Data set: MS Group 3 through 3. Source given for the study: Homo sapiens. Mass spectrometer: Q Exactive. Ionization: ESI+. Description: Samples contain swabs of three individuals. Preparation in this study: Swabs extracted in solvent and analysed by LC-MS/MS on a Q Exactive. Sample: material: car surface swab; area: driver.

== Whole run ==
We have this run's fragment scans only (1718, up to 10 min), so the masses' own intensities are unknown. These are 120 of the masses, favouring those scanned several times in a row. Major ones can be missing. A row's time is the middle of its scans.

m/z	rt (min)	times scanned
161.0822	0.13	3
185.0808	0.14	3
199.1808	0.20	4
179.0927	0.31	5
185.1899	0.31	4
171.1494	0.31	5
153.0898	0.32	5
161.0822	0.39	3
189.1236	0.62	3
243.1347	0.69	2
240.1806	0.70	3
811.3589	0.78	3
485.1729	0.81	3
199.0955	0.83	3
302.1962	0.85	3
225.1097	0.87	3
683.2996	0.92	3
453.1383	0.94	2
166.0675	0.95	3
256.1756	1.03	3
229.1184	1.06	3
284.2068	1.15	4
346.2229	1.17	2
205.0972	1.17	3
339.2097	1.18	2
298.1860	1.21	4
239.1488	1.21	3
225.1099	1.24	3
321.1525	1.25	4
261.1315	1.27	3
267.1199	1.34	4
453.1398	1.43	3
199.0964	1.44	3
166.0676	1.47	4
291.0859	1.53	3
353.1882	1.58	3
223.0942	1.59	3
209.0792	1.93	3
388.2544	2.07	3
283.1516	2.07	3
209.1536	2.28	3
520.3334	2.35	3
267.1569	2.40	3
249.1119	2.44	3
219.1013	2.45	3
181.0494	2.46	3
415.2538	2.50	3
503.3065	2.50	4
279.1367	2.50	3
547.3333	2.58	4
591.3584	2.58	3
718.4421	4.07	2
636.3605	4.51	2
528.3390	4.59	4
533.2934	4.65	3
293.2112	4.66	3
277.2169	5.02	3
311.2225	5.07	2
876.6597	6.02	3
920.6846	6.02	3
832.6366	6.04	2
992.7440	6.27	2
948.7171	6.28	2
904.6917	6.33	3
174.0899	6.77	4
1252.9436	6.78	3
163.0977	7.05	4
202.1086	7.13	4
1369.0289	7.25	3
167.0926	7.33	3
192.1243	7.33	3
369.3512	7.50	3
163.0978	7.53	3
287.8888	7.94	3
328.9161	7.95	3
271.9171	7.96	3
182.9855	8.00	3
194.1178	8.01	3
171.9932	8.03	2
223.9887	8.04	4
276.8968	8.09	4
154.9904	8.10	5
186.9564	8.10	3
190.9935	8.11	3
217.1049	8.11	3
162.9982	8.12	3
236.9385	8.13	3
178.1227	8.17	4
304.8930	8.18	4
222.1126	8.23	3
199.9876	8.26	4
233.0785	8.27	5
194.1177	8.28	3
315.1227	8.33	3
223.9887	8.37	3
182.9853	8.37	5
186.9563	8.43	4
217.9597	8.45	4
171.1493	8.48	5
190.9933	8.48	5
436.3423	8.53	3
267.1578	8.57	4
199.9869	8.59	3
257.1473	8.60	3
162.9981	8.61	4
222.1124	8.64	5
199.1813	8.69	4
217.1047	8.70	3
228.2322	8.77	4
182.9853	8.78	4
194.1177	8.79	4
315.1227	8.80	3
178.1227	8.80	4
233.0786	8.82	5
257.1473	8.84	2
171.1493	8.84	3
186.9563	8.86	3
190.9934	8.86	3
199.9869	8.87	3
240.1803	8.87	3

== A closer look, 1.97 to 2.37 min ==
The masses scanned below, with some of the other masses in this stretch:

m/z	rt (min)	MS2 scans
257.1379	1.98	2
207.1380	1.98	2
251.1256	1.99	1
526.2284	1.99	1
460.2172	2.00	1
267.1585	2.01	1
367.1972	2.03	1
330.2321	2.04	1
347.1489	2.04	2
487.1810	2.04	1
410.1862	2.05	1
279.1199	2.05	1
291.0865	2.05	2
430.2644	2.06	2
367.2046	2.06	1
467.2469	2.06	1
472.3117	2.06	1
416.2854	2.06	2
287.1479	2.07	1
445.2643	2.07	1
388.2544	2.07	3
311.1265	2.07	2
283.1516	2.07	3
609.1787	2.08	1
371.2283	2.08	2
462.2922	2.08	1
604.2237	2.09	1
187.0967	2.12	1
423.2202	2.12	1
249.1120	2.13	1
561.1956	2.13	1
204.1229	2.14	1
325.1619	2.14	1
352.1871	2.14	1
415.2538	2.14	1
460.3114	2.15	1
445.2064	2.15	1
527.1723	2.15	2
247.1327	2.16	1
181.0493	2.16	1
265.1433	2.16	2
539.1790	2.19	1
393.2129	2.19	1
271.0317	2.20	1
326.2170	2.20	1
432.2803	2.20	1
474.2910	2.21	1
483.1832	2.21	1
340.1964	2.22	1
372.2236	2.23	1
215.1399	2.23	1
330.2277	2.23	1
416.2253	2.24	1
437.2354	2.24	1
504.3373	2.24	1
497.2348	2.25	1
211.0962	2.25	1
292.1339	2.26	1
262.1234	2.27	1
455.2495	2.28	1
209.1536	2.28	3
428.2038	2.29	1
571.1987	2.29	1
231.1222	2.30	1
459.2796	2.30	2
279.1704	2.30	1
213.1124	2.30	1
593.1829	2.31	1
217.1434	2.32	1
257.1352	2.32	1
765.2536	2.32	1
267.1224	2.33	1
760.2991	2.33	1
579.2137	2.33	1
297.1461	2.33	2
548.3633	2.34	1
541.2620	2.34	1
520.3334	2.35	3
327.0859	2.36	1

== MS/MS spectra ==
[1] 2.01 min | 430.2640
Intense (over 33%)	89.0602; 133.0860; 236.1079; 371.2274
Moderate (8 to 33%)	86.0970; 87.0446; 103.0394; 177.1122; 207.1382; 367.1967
Tentative composition C18H40NO10+. Confidence 0.82.
Fragment ions: 87.0446 C4H7O2+; 89.0602 C4H9O2+; 103.0394 C4H7O3+; 207.1382 C13H19O2+; 367.1967 C16H31O9+; 371.2274 C16H35O9+

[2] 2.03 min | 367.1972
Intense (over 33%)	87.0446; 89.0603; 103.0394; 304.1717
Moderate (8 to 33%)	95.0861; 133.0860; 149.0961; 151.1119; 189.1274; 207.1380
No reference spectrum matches. No confident formula. Low-mass fragments fit 151.1119 C10H15O+, 103.0394 C4H7O3+, 95.0861 C7H11+, 89.0603 C4H9O2+, 87.0446 C4H7O2+. Commonly read as 89.0603 (polyethylene glycol unit), though other structures fit.

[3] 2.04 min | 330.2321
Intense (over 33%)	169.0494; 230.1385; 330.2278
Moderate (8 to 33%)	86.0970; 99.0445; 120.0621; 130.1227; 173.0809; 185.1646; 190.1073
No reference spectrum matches. No confident formula. Low-mass fragments fit 130.1227 C7H16NO+, 99.0445 C5H7O2+, 86.0970 C5H12N+. Commonly read as 86.0970 (leucine or isoleucine immonium), though other structures fit.

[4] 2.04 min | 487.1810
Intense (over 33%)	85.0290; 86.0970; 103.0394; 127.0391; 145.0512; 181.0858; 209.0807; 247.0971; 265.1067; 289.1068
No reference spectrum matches. No confident formula. Low-mass fragments fit 127.0391 C6H7O3+, 103.0394 C4H7O3+, 86.0970 C5H12N+, 85.0290 C4H5O2+. Commonly read as 86.0970 (leucine or isoleucine immonium), though other structures fit.

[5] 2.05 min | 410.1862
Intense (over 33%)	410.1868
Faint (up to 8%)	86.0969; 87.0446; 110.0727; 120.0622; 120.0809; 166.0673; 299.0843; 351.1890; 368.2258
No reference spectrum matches. No confident formula. Low-mass fragments fit 120.0809 C8H10N+, 87.0446 C4H7O2+, 86.0969 C5H12N+. Commonly read as 120.0809 (phenylalanine immonium), though other structures fit.

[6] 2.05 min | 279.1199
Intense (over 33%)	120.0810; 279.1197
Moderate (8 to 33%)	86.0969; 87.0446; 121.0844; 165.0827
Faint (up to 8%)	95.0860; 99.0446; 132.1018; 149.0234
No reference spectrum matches. No confident formula. Low-mass fragments fit 120.0810 C8H10N+, 95.0860 C7H11+, 87.0446 C4H7O2+, 86.0969 C5H12N+. Commonly read as 120.0810 (phenylalanine immonium), though other structures fit.

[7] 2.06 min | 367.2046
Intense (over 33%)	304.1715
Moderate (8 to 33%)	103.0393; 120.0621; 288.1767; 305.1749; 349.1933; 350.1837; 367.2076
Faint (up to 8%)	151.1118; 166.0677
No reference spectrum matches. No confident formula. Precursor loses H2O to 349.1933. Low-mass fragments fit 103.0393 C4H7O3+.

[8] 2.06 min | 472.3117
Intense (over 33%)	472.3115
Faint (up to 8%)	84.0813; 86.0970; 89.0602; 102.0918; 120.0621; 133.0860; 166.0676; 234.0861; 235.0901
Tentative composition C21H46NO10+. Confidence 0.51.
Structure candidates for C21H45NO10 [M+H]+, most likely first: CN(CCOCCOCCOCCOCCO)CCOCCOCCOCCOCCO (16%); CN(CCOCCOCCO)CCOCCOCCOCCOCCOCCOCCO (10%); CN(CCOCCOCCOCCO)CCOCCOCCOCCOCCOCCO (6%); something else (68%)
Fragment ions: 84.0813 C5H10N+; 86.0970 C5H12N+; 89.0602 C4H9O2+; 102.0918 C5H12NO+; 472.3115 C21H46NO10+ precursor

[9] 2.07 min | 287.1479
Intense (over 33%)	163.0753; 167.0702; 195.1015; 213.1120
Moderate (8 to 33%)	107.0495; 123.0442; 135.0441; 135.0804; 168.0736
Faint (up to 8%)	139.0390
Likely formula C14H22O6 ([M+H]+, ion C14H23O6+). Confidence 0.88.
Structure candidates for C14H22O6 [M+H]+, most likely first: COc1cc(CCCO)cc(OC)c1OC(CO)CO (14%); something else (86%)
Fragment ions: 107.0495 C7H7O+; 123.0442 C7H7O2+; 135.0441 C8H7O2+; 135.0804 C9H11O+; 139.0390 C7H7O3+; 167.0702 C9H11O3+; 195.1015 C11H15O3+; 213.1120 C11H17O4+

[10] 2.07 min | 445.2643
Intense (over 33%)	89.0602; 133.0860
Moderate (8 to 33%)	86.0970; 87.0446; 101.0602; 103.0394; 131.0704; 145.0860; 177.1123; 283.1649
Tentative composition C19H41O11+. Confidence 0.54.
Fragment ions: 87.0446 C4H7O2+; 89.0602 C4H9O2+; 101.0602 C5H9O2+; 103.0394 C4H7O3+; 131.0704 C6H11O3+; 145.0860 C7H13O3+

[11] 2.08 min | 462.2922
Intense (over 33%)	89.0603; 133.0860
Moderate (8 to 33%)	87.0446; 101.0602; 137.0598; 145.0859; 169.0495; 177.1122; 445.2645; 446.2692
The ion is C19H44NO11+. Confidence 0.98.
Fragment ions: 87.0446 C4H7O2+; 89.0603 C4H9O2+; 101.0602 C5H9O2+; 137.0598 C8H9O2+; 145.0859 C7H13O3+; 169.0495 C8H9O4+; 445.2645 C19H41O11+

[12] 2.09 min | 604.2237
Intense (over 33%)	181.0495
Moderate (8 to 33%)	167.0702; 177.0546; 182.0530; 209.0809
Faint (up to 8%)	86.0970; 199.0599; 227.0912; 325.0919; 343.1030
Likely formula C26H34O15 ([M+NH4]+, ion C26H38NO15+). Confidence 0.99.
Structure candidates for C26H34O15 [M+NH4]+, most likely first: COc1cc(C(=O)OCC2OC(OC(CO)C(O)c3cc(OC)c(O)c(OC)c3)C(O)C(O)C2O)cc(OC)c1O (45%); COc1cc(C(=O)OCC2OC(Oc3c(OC)cc(C(O)C(O)CO)cc3OC)C(O)C(O)C2O)cc(OC)c1O (in silico) (10%); something else (45%)
Fragment ions: 167.0702 C9H11O3+; 177.0546 C10H9O3+; 181.0495 C9H9O4+; 199.0599 C9H11O5+; 209.0809 C11H13O4+; 227.0912 C11H15O5+; 325.0919 C15H17O8+; 343.1030 C15H19O9+

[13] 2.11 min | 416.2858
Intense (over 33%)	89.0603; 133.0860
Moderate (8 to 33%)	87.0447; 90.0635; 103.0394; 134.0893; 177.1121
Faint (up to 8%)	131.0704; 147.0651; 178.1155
Likely formula C18H38O9 ([M+NH4]+, ion C18H42NO9+). Confidence 0.75. Likely class: Organooxygen compounds.
Fragment ions: 87.0447 C4H7O2+; 89.0603 C4H9O2+; 103.0394 C4H7O3+; 131.0704 C6H11O3+

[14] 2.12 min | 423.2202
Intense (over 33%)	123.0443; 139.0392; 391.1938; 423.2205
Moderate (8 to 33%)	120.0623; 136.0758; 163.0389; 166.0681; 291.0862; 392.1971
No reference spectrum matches. No confident formula. Precursor loses CH4O to 391.1938. Low-mass fragments fit 139.0392 C7H7O3+, 136.0758 C8H10NO+, 123.0443 C7H7O2+. Commonly read as 136.0758 (tyrosine immonium), though other structures fit.

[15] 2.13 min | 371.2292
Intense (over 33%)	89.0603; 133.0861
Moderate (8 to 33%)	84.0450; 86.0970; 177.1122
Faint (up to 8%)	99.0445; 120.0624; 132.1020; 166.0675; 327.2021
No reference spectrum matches. Formula candidates: C17H31N4O5+, score 0.31. Low-mass fragments fit 132.1020 C6H14NO2+, 99.0445 C5H7O2+, 89.0603 C4H9O2+, 86.0970 C5H12N+, 84.0450 C4H6NO+. Commonly read as 89.0603 (polyethylene glycol unit), 86.0970 (leucine or isoleucine immonium), though other structures fit.

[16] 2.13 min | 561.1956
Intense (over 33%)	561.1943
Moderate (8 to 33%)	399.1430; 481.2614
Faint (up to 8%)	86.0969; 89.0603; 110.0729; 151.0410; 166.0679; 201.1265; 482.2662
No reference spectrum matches. No confident formula. Precursor loses C6H10O5 to 399.1430. Low-mass fragments fit 89.0603 C4H9O2+, 86.0969 C5H12N+. Commonly read as 89.0603 (polyethylene glycol unit), 86.0969 (leucine or isoleucine immonium), though other structures fit.

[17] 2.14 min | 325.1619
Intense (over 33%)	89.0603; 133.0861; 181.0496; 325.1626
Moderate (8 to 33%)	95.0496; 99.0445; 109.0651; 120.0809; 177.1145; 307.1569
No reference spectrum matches. No confident formula. Low-mass fragments fit 120.0809 C8H10N+, 109.0651 C7H9O+, 99.0445 C5H7O2+, 95.0496 C6H7O+, 89.0603 C4H9O2+. Commonly read as 120.0809 (phenylalanine immonium), 89.0603 (polyethylene glycol unit), though other structures fit.

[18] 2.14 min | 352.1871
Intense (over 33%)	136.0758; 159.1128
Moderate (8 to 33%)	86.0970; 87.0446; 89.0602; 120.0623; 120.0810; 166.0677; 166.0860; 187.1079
Likely formula C17H25N3O5 ([M+H]+, ion C17H26N3O5+). Confidence 0.83.
Structure candidates for C17H25N3O5 [M+H]+, most likely first: Tyr-Gly-Leu, CC(C)CC(NC(=O)CNC(=O)C(N)Cc1ccc(O)cc1)C(=O)O (21%); Gly-Tyr-Leu, CC(C)CC(NC(=O)C(Cc1ccc(O)cc1)NC(=O)CN)C(=O)O (10%); Tyr-Leu-Gly, CC(C)CC(NC(=O)C(N)Cc1ccc(O)cc1)C(=O)NCC(=O)O (5%); Tyr-Gly-Ile, CCC(C)C(NC(=O)CNC(=O)C(N)Cc1ccc(O)cc1)C(=O)O (4%); Leu-Tyr-Gly, CC(C)CC(N)C(=O)NC(Cc1ccc(O)cc1)C(=O)NCC(=O)O (3%); something else (57%)
Fragment ions: 86.0970 C5H12N+; 87.0446 C4H7O2+; 120.0810 C8H10N+; 136.0758 C8H10NO+; 159.1128 C7H15N2O2+; 166.0860 C9H12NO2+; 187.1079 C8H15N2O3+

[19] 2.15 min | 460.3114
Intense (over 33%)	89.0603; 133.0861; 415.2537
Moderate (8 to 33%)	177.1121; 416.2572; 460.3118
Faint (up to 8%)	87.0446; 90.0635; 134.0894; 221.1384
Tentatively PEG-10EO, CCOCCOCCOCCOCCOCCOCCOCCOCCOCCO (C20H42O10, [M+NH4]+). Confidence 0.55.
Structure candidates for C20H42O10 [M+NH4]+, most likely first: PEG-10EO, CCOCCOCCOCCOCCOCCOCCOCCOCCOCCO (55%); something else (45%)
Fragment ions: 87.0446 C4H7O2+; 89.0603 C4H9O2+; 221.1384 C10H21O5+; 415.2537 C18H39O10+; 460.3118 C20H46NO10+ precursor

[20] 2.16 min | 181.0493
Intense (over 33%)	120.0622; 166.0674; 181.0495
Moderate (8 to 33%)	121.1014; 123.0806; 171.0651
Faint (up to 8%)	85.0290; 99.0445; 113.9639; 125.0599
The ion is C9H9O4+. This scan alone may not settle the call. Much of the strong signal is not assigned to this ion.

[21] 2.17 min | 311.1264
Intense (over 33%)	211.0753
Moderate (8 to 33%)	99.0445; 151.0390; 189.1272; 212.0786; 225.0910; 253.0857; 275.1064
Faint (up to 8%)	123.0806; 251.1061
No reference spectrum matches. Formula candidates: C11H23N2O6S+, score 0.16; C19H19O4+, score 0.12. Low-mass fragments fit 123.0806 C8H11O+, 99.0445 C5H7O2+.

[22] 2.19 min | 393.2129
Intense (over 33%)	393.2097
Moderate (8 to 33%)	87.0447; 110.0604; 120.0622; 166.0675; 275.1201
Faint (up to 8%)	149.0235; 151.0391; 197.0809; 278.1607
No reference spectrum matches. No confident formula. Low-mass fragments fit 110.0604 C6H8NO+, 87.0447 C4H7O2+.

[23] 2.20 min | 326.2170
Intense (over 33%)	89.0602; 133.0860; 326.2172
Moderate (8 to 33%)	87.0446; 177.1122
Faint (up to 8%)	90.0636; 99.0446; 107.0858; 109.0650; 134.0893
Likely formula C14H28O7 ([M+NH4]+, ion C14H32NO7+). Confidence 0.88.
Structure candidates, most likely first: 21-Crown-7, C1COCCOCCOCCOCCOCCOCCO1 as [M+NH4]+ (45%); C=COCCOCCOCCOCCOCCOCCO as [M+NH4]+ (12%); 2-methyl-1,3,6,9,12,15,18-heptaoxacycloicosane, CC1OCCOCCOCCOCCOCCOCCO1 as [M+NH4]+ (7%); NCCOCCOCCOCCOCCOCCOCCO as [M+H]+ (3%); something else (33%)
Fragment ions: 87.0446 C4H7O2+; 89.0602 C4H9O2+; 99.0446 C5H7O2+; 107.0858 C8H11+; 109.0650 C7H9O+; 326.2172 C14H32NO7+ precursor

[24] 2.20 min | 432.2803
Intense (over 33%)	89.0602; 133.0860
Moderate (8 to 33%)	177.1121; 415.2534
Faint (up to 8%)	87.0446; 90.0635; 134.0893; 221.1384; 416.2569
[M+NH4]+ of C18H38O10, probably Nonaethylene glycol, OCCOCCOCCOCCOCCOCCOCCOCCOCCO. Confidence 0.88.
Structure candidates for C18H38O10 [M+NH4]+, most likely first: Nonaethylene glycol, OCCOCCOCCOCCOCCOCCOCCOCCOCCO (88%); something else (12%)
Fragment ions: 87.0446 C4H7O2+; 89.0602 C4H9O2+ (*CCOCCO); 221.1384 C10H21O5+ (*CCOCCOCCOCCOCCO); 415.2534 C18H39O10+

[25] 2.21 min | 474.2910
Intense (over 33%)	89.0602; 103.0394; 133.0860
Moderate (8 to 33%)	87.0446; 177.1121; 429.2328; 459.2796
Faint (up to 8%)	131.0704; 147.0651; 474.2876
Likely formula C20H40O11 ([M+NH4]+, ion C20H44NO11+). Confidence 0.97.
Structure candidates for C20H40O11 [M+NH4]+, most likely first: CCOC(=O)COCCOCCOCCOCCOCCOCCOCCOCCO (in silico) (19%); something else (81%)
Fragment ions: 87.0446 C4H7O2+; 89.0602 C4H9O2+; 103.0394 C4H7O3+; 131.0704 C6H11O3+; 147.0651 C6H11O4+; 429.2328 C18H37O11+; 474.2876 C20H44NO11+ precursor

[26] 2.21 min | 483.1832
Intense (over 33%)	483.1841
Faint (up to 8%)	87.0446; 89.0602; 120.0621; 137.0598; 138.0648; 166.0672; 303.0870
Likely formula C21H32O11 ([M+Na]+, ion C21H32NaO11+). This scan alone may not settle the call. Confidence 0.91.
Fragment ions: 87.0446 C4H7O2+; 89.0602 C4H9O2+; 137.0598 C8H9O2+; 483.1841 C21H32NaO11+ precursor

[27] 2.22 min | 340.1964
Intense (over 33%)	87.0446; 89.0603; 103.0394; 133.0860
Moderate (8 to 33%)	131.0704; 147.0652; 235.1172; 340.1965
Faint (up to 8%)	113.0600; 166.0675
Likely formula C14H26O8 ([M+NH4]+, ion C14H30NO8+). Confidence 0.86.
Structure candidates for C14H26O8 [M+NH4]+, most likely first: 1,4,7,10,13,16,19-heptaoxacyclohenicosan-2-one, O=C1COCCOCCOCCOCCOCCOCCO1 (35%); something else (65%)
Fragment ions: 87.0446 C4H7O2+; 89.0603 C4H9O2+; 103.0394 C4H7O3+; 113.0600 C6H9O2+; 131.0704 C6H11O3+; 147.0652 C6H11O4+; 235.1172 C10H19O6+; 340.1965 C14H30NO8+ precursor

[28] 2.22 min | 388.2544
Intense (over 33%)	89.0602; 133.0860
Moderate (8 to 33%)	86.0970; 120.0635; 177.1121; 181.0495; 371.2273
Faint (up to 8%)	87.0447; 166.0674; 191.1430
[M+NH4]+ of C16H34O9, probably Octaethylene glycol, OCCOCCOCCOCCOCCOCCOCCOCCO. Confidence 0.88.
Structure candidates for C16H34O9 [M+NH4]+, most likely first: Octaethylene glycol, OCCOCCOCCOCCOCCOCCOCCOCCO (88%); something else (12%)
Fragment ions: 87.0447 C4H7O2+; 89.0602 C4H9O2+ (*CCOCCO); 181.0495 C9H9O4+; 191.1430 C13H19O+; 371.2273 C16H35O9+

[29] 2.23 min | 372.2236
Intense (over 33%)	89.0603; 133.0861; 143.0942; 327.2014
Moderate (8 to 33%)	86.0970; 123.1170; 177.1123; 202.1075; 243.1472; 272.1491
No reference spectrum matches. Formula candidates: C15H34NO9+, score 0.65. If C15H34NO9+: peaks explained: 327.2014 C14H31O8+, 272.1491 C13H22NO5+, 202.1075 C9H16NO4+, 123.1170 C9H15+, 89.0603 C4H9O2+. Precursor loses CH3NO to 327.2014.

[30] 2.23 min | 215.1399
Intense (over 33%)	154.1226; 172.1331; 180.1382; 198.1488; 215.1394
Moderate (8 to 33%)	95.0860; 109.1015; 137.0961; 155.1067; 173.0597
Likely formula C10H18N2O3 ([M+H]+, ion C10H19N2O3+). Confidence 0.91.
Structure candidates for C10H18N2O3 [M+H]+, most likely first: Dethiobiotin, CC1NC(=O)NC1CCCCCC(=O)O (37%); 2-[1-[(carbamoylamino)methyl]cyclohexyl]acetic acid, NC(=O)NCC1(CC(=O)O)CCCCC1 (4%); something else (59%)
Fragment ions: 95.0860 C7H11+; 109.1015 C8H13+; 137.0961 C9H13O+; 154.1226 C9H16NO+; 155.1067 C9H15O2+; 172.1331 C9H18NO2+; 215.1394 C10H19N2O3+ precursor

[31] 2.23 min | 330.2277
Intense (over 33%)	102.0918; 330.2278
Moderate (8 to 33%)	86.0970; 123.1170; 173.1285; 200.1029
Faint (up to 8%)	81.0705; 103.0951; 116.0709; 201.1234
Likely formula C17H31NO5 ([M+H]+, ion C17H32NO5+). This scan alone may not settle the call. Confidence 0.84.
Structure candidates for C17H31NO5 [M+H]+, most likely first: CCOC(=O)CCC(=O)OC1CC(C)(C)N(CCO)C(C)(C)C1 (in silico) (16%); CCOC(=O)CCC(=O)OC(C)N1C(C)(C)CC(O)CC1(C)C (3%); something else (81%)
Fragment ions: 81.0705 C6H9+; 86.0970 C5H12N+; 102.0918 C5H12NO+; 116.0709 C5H10NO2+; 123.1170 C9H15+; 330.2278 C17H32NO5+ precursor

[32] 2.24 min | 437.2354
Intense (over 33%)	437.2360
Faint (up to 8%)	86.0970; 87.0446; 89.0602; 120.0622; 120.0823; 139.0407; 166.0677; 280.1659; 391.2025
Comes out with scan 24, and together they fit one molecule, C18H38O10, as [M+NH4]+ there and [M+Na]+ here. From this scan alone: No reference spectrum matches. No confident formula. Low-mass fragments fit 89.0602 C4H9O2+, 87.0446 C4H7O2+, 86.0970 C5H12N+. Commonly read as 89.0602 (polyethylene glycol unit), 86.0970 (leucine or isoleucine immonium), though other structures fit.

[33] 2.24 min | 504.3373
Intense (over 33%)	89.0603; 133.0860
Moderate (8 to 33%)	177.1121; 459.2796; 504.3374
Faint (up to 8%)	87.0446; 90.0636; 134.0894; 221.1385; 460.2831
Tentatively CCOCCOCCOCCOCCOCCOCCOCCOCCOCCOCCO (C22H46O11, [M+NH4]+). Confidence 0.64.
Structure candidates for C22H46O11 [M+NH4]+, most likely first: CCOCCOCCOCCOCCOCCOCCOCCOCCOCCOCCO (64%); OCCOCCOCCOCCOCCCCOCCOCCOCCOCCOCCO (3%); something else (33%)
Fragment ions: 87.0446 C4H7O2+; 89.0603 C4H9O2+; 221.1385 C10H21O5+; 459.2796 C20H43O11+; 504.3374 C22H50NO11+ precursor

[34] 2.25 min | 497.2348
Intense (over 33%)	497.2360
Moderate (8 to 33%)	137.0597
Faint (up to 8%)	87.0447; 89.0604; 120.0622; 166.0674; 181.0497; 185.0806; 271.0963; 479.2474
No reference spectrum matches. No confident formula. Low-mass fragments fit 89.0604 C4H9O2+, 87.0447 C4H7O2+.

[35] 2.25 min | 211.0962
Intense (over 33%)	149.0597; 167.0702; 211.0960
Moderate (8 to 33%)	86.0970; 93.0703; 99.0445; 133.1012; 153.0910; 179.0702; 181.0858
Precursor ion composition C11H15O4+; no structure assigned.
Fragment ions: 93.0703 C7H9+; 99.0445 C5H7O2+; 149.0597 C9H9O2+; 153.0910 C9H13O2+; 167.0702 C9H11O3+; 179.0702 C10H11O3+; 181.0858 C10H13O3+; 211.0960 C11H15O4+ precursor

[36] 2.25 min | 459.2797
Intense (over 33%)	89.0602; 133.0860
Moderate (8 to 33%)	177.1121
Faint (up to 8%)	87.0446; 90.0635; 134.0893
[M+H]+ of C20H42O11. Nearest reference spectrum decaethylene glycol, OCCOCCOCCOCCOCCOCCOCCOCCOCCOCCO; the fit is partial, so an isomer is as likely.
Fragment ions: 87.0446 C4H7O2+; 89.0602 C4H9O2+

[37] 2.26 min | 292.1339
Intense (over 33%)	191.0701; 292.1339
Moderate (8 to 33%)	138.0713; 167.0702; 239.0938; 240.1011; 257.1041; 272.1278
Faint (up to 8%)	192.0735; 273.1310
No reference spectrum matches. No confident formula. Precursor loses HF to 272.1278.

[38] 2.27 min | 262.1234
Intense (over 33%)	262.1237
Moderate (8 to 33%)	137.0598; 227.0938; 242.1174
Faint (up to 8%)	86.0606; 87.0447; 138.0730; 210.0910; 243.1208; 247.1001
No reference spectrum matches. No confident formula. Precursor loses HF to 242.1174. Low-mass fragments fit 87.0447 C4H7O2+, 86.0606 C4H8NO+.

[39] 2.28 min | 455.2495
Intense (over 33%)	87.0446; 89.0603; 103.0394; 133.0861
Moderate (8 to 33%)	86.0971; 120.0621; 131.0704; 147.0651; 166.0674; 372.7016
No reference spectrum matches. No confident formula. Low-mass fragments fit 131.0704 C6H11O3+, 103.0394 C4H7O3+, 89.0603 C4H9O2+, 87.0446 C4H7O2+, 86.0971 C5H12N+. Commonly read as 89.0603 (polyethylene glycol unit), though other structures fit.

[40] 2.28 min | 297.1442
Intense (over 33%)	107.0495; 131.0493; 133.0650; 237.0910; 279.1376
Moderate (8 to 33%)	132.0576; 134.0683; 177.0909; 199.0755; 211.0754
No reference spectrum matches. No confident formula. Low-mass fragments fit 107.0495 C7H7O+.

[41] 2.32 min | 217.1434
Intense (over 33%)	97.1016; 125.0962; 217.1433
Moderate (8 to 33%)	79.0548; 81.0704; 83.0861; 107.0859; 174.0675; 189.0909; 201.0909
Likely formula C11H20O4 ([M+H]+, ion C11H21O4+). Confidence 0.81.
Fragment ions: 79.0548 C6H7+; 81.0704 C6H9+; 83.0861 C6H11+; 97.1016 C7H13+; 107.0859 C8H11+; 125.0962 C8H13O+; 217.1433 C11H21O4+ precursor

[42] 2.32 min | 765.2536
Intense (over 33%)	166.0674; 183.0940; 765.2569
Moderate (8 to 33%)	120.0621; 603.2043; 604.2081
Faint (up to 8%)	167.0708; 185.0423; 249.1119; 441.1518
Tentative composition C34H46NaO18+. This scan alone may not settle the call.

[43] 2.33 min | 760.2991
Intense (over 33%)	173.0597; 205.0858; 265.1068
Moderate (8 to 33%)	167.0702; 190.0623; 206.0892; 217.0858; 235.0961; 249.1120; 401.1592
Neutral formula C34H46O18 ([M+NH4]+); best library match Eleutheroside E, SMILES COc1cc(C2OCC3C(c4cc(OC)c(OC5OC(CO)C(O)C(O)C5O)c(OC)c4)OCC23)cc(OC)c1OC1OC(CO)C(O)C(O)C1O. A positional isomer or stereoisomer could give the same spectrum.
Fragment ions: 167.0702 C9H11O3+; 173.0597 C11H9O2+; 190.0623 C11H10O3+•; 205.0858 C12H13O3+; 217.0858 C13H13O3+; 235.0961 C13H15O4+; 265.1068 C14H17O5+; 401.1592 C22H25O7+

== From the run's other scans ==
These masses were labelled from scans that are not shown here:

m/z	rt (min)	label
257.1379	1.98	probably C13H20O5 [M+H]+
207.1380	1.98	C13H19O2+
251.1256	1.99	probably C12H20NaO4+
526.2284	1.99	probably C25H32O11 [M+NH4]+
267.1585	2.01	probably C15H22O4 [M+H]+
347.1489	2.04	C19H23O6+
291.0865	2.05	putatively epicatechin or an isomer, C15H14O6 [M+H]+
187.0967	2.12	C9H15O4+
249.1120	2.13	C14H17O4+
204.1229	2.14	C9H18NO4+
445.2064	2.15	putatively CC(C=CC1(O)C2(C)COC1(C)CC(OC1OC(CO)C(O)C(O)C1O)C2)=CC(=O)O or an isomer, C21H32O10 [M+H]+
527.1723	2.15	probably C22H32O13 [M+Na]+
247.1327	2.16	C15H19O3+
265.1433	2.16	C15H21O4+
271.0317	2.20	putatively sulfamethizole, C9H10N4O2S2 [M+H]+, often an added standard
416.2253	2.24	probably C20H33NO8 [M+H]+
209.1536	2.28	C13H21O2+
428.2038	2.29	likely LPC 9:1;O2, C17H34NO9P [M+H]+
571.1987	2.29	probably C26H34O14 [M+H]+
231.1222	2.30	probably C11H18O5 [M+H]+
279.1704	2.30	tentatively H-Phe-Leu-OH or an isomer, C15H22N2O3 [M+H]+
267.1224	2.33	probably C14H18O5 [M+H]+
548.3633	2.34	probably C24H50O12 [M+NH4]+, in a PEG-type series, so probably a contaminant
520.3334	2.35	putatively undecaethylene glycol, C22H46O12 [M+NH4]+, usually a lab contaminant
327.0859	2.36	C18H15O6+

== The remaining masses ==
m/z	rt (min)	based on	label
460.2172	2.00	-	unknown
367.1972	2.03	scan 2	unknown
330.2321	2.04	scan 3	unknown
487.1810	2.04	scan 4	unknown
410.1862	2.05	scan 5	unknown
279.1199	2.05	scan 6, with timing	probably [M+Na]+ of the molecule that gives 257.1379 (C13H20O5)
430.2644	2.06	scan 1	tentatively C18H40NO10+
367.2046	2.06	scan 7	unknown
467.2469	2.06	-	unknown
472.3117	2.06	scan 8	tentatively C21H46NO10+
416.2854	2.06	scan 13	probably C18H38O9 [M+NH4]+, in a PEG-type series, so probably a contaminant
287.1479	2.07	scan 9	probably C14H22O6 [M+H]+
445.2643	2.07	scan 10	tentatively C19H41O11+
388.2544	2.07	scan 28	likely Octaethylene glycol, C16H34O9 [M+NH4]+, usually a lab contaminant
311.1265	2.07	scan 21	unknown
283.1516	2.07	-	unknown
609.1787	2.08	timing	probably [M+Na]+ of the molecule that gives 604.2237 (C26H34O15)
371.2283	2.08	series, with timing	probably [M+H]+ of the molecule that gives 388.2544 (likely Octaethylene glycol), usually a lab contaminant
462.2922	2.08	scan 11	C19H44NO11+
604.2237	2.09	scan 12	probably C26H34O15 [M+NH4]+
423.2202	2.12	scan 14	unknown
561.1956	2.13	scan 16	unknown
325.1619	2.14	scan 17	unknown
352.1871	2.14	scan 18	probably C17H25N3O5 [M+H]+
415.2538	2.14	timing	probably [M+H]+ of the molecule that gives 432.2803 (likely Nonaethylene glycol), usually a lab contaminant
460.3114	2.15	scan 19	tentatively PEG-10EO, C20H42O10 [M+NH4]+, usually a lab contaminant
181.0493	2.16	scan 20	probably C9H9O4+ (the spectrum may be mixed)
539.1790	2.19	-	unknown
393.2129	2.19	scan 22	unknown
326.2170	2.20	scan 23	probably C14H28O7 [M+NH4]+
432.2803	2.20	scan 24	likely Nonaethylene glycol, C18H38O10 [M+NH4]+, usually a lab contaminant
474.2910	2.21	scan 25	probably C20H40O11 [M+NH4]+
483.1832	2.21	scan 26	probably C21H32O11 [M+Na]+
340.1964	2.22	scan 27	probably C14H26O8 [M+NH4]+
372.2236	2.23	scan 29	unknown
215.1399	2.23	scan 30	probably C10H18N2O3 [M+H]+
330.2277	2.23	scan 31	probably C17H31NO5 [M+H]+
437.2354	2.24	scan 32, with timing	probably [M+Na]+ of the molecule that gives 432.2803 (likely Nonaethylene glycol), usually a lab contaminant
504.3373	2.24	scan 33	tentatively CCOCCOCCOCCOCCOCCOCCOCCOCCOCCOCCO, C22H46O11 [M+NH4]+, usually a lab contaminant
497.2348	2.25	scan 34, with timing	probably [M+K]+ of the molecule that gives 459.2796 (tentatively decaethylene glycol or an isomer), usually a lab contaminant
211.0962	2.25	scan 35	C11H15O4+
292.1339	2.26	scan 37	unknown
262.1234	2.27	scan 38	unknown
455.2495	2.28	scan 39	unknown
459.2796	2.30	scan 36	tentatively decaethylene glycol or an isomer, C20H42O11 [M+H]+, usually a lab contaminant
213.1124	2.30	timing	probably [M+H-H2O]+ of the molecule that gives 231.1222 (C11H18O5)
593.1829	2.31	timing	probably [M+Na]+ of the molecule that gives 571.1987 (C26H34O14)
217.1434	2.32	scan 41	probably C11H20O4 [M+H]+
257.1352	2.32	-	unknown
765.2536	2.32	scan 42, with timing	probably [M+Na]+ of the molecule that gives 760.2991 (putatively Eleutheroside E or an isomer)
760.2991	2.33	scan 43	putatively Eleutheroside E or an isomer, C34H46O18 [M+NH4]+
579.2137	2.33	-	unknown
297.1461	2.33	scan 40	unknown
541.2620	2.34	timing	probably [M+K]+ of the molecule that gives 520.3334 (putatively undecaethylene glycol), usually a lab contaminant

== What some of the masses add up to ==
- At 1.98 min, 2 masses probably come from one molecule, C13H20O5: 257.1379 [M+H]+ and 279.1199 [M+Na]+.
- At 2.07 min, 2 masses probably come from one molecule, likely Octaethylene glycol (C16H34O9), usually a lab contaminant: 388.2544 [M+NH4]+ and 371.2283 [M+H]+.
- At 2.09 min, 2 masses probably come from one molecule, C26H34O15: 604.2237 [M+NH4]+ and 609.1787 [M+Na]+.
- At 2.20 min, 3 masses probably come from one molecule, likely Nonaethylene glycol (C18H38O10), usually a lab contaminant: 432.2803 [M+NH4]+, 415.2538 [M+H]+ and 437.2354 [M+Na]+.
- At 2.29 min, 2 masses probably come from one molecule, C26H34O14: 571.1987 [M+H]+ and 593.1829 [M+Na]+.
- At 2.30 min, 2 masses probably come from one molecule, C11H18O5: 231.1222 [M+H]+ and 213.1124 [M+H-H2O]+.
- At 2.30 min, 2 masses probably come from one molecule, tentatively decaethylene glycol or an isomer (C20H42O11), usually a lab contaminant: 459.2796 [M+H]+ and 497.2348 [M+K]+.
- At 2.33 min, 2 masses probably come from one molecule, putatively Eleutheroside E or an isomer (C34H46O18): 760.2991 [M+NH4]+ and 765.2536 [M+Na]+.
- At 2.35 min, 2 masses probably come from one molecule, putatively undecaethylene glycol (C22H46O12), usually a lab contaminant: 520.3334 [M+NH4]+ and 541.2620 [M+K]+.